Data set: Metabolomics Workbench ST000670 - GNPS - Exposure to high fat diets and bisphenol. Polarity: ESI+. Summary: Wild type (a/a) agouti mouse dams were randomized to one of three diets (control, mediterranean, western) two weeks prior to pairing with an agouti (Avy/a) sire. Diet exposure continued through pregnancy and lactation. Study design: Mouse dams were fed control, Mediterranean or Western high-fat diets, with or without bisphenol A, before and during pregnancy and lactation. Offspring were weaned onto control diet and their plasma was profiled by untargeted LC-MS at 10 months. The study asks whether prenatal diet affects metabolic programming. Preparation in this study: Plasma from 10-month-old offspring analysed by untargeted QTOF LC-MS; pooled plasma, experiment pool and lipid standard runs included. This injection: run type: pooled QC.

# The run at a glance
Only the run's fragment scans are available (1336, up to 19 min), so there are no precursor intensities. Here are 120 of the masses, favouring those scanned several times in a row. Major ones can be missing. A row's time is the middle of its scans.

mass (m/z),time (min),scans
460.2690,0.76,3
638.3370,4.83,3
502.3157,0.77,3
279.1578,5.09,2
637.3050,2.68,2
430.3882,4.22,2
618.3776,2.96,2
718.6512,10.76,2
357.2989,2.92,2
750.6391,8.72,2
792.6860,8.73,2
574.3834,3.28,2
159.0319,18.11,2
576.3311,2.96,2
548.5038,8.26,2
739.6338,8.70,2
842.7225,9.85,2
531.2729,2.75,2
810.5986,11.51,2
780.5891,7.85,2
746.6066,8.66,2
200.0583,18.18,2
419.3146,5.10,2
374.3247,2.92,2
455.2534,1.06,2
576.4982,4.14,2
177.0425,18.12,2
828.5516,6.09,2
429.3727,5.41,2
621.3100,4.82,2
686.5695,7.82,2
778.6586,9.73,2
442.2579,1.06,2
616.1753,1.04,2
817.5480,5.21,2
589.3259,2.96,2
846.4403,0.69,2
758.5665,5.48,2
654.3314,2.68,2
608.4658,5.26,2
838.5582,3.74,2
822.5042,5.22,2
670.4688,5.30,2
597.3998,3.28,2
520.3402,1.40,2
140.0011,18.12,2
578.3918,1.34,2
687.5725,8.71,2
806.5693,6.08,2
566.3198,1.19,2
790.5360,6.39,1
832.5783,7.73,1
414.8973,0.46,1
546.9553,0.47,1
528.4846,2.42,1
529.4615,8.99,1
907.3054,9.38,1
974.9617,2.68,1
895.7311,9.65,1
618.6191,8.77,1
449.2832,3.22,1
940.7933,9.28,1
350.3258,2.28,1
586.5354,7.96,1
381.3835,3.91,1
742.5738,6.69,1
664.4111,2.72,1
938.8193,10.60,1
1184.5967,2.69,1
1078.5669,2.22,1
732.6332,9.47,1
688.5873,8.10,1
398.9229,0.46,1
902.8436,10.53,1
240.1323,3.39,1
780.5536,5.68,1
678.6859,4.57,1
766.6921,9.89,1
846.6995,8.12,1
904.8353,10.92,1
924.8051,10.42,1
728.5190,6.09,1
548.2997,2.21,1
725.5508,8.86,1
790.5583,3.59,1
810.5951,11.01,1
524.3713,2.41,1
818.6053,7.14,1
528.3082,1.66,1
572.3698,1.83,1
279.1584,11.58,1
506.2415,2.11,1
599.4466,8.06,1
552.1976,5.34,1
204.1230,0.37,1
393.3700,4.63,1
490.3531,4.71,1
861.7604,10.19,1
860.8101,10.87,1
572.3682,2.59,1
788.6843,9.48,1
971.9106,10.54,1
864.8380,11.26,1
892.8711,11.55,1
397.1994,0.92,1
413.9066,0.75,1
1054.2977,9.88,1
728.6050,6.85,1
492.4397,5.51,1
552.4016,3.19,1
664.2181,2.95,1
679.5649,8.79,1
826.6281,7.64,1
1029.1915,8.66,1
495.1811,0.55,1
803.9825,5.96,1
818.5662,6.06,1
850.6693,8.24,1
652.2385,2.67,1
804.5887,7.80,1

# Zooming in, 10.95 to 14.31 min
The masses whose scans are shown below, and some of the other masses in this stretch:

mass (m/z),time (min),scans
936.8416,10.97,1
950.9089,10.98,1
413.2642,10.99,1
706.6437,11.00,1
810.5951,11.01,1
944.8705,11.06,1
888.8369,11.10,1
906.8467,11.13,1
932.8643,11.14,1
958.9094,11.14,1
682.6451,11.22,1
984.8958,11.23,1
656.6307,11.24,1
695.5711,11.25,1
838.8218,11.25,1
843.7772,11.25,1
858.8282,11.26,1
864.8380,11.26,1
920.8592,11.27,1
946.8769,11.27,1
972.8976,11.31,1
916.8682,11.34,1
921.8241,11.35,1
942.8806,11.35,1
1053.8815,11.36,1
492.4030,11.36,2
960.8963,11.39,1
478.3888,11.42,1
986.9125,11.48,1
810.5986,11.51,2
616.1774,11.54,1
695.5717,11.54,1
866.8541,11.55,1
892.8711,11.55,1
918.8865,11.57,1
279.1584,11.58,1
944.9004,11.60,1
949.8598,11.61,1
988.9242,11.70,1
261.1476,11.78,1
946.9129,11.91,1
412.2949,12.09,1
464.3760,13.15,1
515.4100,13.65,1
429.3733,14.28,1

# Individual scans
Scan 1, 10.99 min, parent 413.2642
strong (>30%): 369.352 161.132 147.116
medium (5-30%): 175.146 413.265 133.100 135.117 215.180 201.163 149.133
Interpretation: Likely formula C24H38O4 ([M+Na]+, ion C24H38NaO4+).
Annotated peaks: 413.265 C24H38NaO4+ precursor; 215.180 C16H23+; 201.163 C15H21+; 161.132 C12H17+; 149.133 C11H17+; 147.116 C11H15+; 135.117 C10H15+; 133.100 C10H13+

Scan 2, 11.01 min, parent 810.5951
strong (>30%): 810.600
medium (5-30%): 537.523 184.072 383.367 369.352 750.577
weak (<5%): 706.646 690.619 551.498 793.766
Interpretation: A weak lead: PC 38:4, C46H84NO8P, [M+H]+. A better scan would help confirm this.
Annotated peaks: 810.600 C46H85NO8P+ precursor; 750.577 C44H81NO6P+; 537.523 C35H69O3+; 383.367 C28H47+; 369.352 C27H45+; 184.072 C5H15NO4P+

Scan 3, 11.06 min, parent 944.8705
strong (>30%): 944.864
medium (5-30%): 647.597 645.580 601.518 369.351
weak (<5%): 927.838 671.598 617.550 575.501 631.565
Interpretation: Likely formula C60H110O6 ([M+NH4]+, ion C60H114NO6+). Likely class: Glycerolipids.
Annotated peaks: 944.864 C60H114NO6+ precursor; 927.838 C60H111O6+; 671.598 C44H79O4+; 647.597 C42H79O4+; 645.580 C42H77O4+; 631.565 C41H75O4+; 617.550 C40H73O4+; 601.518 C39H69O4+; 575.501 C37H67O4+; 369.351 C27H45+

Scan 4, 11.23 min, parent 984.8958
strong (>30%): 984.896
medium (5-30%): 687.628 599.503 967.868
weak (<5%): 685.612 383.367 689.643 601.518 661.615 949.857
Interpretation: Level 3: TG 60:4 | C63H114O6 | [M+NH4]+.
Annotated peaks: 984.896 C63H118NO6+ precursor; 967.868 C63H115O6+; 687.628 C45H83O4+; 685.612 C45H81O4+; 599.503 C39H67O4+; 383.367 C28H47+

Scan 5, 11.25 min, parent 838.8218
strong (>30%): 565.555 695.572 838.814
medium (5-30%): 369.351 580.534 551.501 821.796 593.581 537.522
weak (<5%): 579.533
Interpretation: Likely formula C53H104O5 ([M+NH4]+, ion C53H108NO5+). Likely class: Glycerolipids.
Annotated peaks: 838.814 C53H108NO5+ precursor; 821.796 C53H105O5+; 593.581 C39H77O3+; 565.555 C37H73O3+; 537.522 C35H69O3+; 369.351 C27H45+

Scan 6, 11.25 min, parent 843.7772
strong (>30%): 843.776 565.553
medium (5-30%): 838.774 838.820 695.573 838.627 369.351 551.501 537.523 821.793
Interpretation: Appears at about the same time as scan 5, and the two masses fit one molecule, C53H104O5, as [M+NH4]+ there and [M+Na]+ here. That would make the ion C53H104NaO5+.
Annotated peaks: 843.776 C53H104NaO5+ precursor; 565.553 C37H73O3+; 537.523 C35H69O3+

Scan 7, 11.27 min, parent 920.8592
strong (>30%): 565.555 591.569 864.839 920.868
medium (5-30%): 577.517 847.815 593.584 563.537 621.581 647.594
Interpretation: Level 4: C58H114NO6+.
Annotated peaks: 920.868 C58H114NO6+ precursor; 864.839 C55H110NO5+; 847.815 C55H107O5+; 647.594 C42H79O4+; 621.581 C40H77O4+; 593.584 C39H77O3+; 591.569 C39H75O3+; 577.517 C37H69O4+; 565.555 C37H73O3+; 563.537 C37H71O3+

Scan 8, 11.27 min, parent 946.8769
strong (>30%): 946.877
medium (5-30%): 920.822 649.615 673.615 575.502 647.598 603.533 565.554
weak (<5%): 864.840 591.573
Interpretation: Level 3: TG 57:2 | C60H112O6 | [M+NH4]+.
Annotated peaks: 946.877 C60H116NO6+ precursor; 864.840 C55H110NO5+; 673.615 C44H81O4+; 649.615 C42H81O4+; 647.598 C42H79O4+; 603.533 C39H71O4+; 591.573 C39H75O3+; 575.502 C37H67O4+; 565.554 C37H73O3+

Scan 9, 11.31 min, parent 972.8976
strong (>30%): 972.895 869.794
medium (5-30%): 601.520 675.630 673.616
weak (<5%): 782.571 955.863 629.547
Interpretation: Lipid: TG 59:3 (C62H114O6, [M+NH4]+). Sum composition; the individual chains are not resolved.
Annotated peaks: 972.895 C62H118NO6+ precursor; 955.863 C62H115O6+; 869.794 C57H105O5+; 675.630 C44H83O4+; 673.616 C44H81O4+; 601.520 C39H69O4+

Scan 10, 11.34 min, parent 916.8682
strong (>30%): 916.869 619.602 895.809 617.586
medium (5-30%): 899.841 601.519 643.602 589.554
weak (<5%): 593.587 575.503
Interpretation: Ion formula probably C59H114NO5+.
Annotated peaks: 916.869 C59H114NO5+ precursor; 899.841 C59H111O5+; 643.602 C43H79O3+; 619.602 C41H79O3+; 617.586 C41H77O3+; 589.554 C39H73O3+

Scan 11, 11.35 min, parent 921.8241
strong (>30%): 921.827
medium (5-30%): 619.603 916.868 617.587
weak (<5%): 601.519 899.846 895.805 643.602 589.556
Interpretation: Ion formula probably C59H110NaO5+.

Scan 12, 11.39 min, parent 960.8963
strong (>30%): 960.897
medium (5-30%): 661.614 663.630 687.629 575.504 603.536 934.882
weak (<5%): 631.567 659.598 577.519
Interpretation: Ion formula C61H118NO6+; adduct and structure open. Likely class: Glycerolipids.
Annotated peaks: 960.897 C61H118NO6+ precursor; 934.882 C59H116NO6+; 687.629 C45H83O4+; 663.630 C43H83O4+; 661.614 C43H81O4+; 659.598 C43H79O4+; 631.567 C41H75O4+; 603.536 C39H71O4+; 577.519 C37H69O4+; 575.504 C37H67O4+

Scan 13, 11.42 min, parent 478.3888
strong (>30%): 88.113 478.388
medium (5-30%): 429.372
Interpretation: Ion formula probably C29H52NO4+. Likely class: Steroids and steroid derivatives.
Annotated peaks: 478.388 C29H52NO4+ precursor; 88.113 C5H14N+

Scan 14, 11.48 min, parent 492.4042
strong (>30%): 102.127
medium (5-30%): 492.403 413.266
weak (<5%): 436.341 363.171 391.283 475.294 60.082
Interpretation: Ion formula probably C30H54NO4+.
Annotated peaks: 492.403 C30H54NO4+ precursor; 436.341 C26H46NO4+

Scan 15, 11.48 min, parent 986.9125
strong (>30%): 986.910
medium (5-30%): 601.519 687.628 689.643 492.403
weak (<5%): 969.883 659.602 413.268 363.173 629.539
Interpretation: Ion formula C63H120NO6+; adduct and structure open. Likely class: Glycerolipids.
Annotated peaks: 986.910 C63H120NO6+ precursor; 969.883 C63H117O6+; 689.643 C45H85O4+; 687.628 C45H83O4+; 601.519 C39H69O4+; 492.403 C30H54NO4+; 413.268 C26H37O4+

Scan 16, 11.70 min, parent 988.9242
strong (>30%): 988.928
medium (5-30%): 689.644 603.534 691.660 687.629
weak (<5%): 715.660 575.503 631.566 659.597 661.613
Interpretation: Level 3: TG 60:2 | C63H118O6 | [M+NH4]+.
Annotated peaks: 988.928 C63H122NO6+ precursor; 715.660 C47H87O4+; 691.660 C45H87O4+; 689.644 C45H85O4+; 687.629 C45H83O4+; 661.613 C43H81O4+; 659.597 C43H79O4+; 631.566 C41H75O4+; 603.534 C39H71O4+; 575.503 C37H67O4+

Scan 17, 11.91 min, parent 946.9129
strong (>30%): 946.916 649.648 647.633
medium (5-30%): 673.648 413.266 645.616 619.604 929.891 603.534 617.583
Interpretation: Ion formula probably C61H120NO5+.
Annotated peaks: 946.916 C61H120NO5+ precursor; 929.891 C61H117O5+; 673.648 C45H85O3+; 649.648 C43H85O3+; 647.633 C43H83O3+; 645.616 C43H81O3+; 619.604 C41H79O3+; 617.583 C41H77O3+

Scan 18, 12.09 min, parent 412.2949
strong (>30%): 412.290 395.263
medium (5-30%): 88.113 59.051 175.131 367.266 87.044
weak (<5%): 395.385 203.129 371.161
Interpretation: Ion formula probably C19H42NO8+.
Annotated peaks: 412.290 C19H42NO8+ precursor; 395.263 C19H39O8+; 367.266 C18H39O7+; 87.044 C4H7O2+

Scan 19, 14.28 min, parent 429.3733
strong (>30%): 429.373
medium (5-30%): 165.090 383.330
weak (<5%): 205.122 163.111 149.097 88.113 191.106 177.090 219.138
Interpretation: Formula only (level 4): ion C29H49O2+; adduct uncertain.
Annotated peaks: 429.373 C29H49O2+ precursor; 383.330 C27H43O+; 219.138 C14H19O2+; 205.122 C13H17O2+; 191.106 C12H15O2+; 177.090 C11H13O2+; 165.090 C10H13O2+; 163.111 C11H15O+; 149.097 C10H13O+

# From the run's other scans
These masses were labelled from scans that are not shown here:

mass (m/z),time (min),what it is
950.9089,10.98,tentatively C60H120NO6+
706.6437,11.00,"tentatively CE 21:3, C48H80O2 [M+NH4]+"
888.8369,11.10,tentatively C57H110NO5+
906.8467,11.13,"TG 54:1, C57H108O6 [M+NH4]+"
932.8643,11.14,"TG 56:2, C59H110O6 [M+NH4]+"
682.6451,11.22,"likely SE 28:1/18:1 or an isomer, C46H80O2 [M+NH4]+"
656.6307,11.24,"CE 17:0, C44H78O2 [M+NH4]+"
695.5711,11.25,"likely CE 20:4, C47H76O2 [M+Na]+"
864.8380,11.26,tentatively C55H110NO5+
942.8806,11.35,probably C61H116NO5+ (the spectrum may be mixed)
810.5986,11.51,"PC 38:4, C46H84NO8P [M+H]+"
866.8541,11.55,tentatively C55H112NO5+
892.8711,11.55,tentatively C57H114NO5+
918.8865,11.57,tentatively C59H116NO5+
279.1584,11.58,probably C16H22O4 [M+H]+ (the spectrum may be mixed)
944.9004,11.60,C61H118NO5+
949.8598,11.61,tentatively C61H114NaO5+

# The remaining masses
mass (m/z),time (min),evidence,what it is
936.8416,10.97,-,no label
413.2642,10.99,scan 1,probably C24H38O4 [M+Na]+
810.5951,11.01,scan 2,"tentatively PC 38:4, C46H84NO8P [M+H]+"
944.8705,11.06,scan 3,probably C60H110O6 [M+NH4]+
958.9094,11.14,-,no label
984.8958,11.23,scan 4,"TG 60:4, C63H114O6 [M+NH4]+"
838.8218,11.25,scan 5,probably C53H104O5 [M+NH4]+
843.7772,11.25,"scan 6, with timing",probably [M+Na]+ of the molecule that gives 838.8218 (C53H104O5)
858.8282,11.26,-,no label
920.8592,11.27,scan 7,C58H114NO6+
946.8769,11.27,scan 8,"TG 57:2, C60H112O6 [M+NH4]+"
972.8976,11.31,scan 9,"TG 59:3, C62H114O6 [M+NH4]+"
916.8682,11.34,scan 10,tentatively C59H114NO5+
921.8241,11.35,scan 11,tentatively C59H110NaO5+
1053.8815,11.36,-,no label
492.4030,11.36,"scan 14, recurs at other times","tentatively C30H54NO4+ (perhaps background, or a peak's tail)"
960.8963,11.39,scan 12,C61H118NO6+
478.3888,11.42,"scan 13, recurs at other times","tentatively C29H52NO4+ (perhaps background, or a peak's tail)"
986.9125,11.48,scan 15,C63H120NO6+
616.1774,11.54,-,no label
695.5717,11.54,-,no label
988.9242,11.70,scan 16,"TG 60:2, C63H118O6 [M+NH4]+"
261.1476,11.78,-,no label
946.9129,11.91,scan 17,tentatively C61H120NO5+
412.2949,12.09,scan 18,tentatively C19H42NO8+
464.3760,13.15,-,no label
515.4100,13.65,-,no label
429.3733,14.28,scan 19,C29H49O2+

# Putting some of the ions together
- At 11.25 min, 2 masses probably come from one molecule, C53H104O5: 838.8218 [M+NH4]+ and 843.7772 [M+Na]+.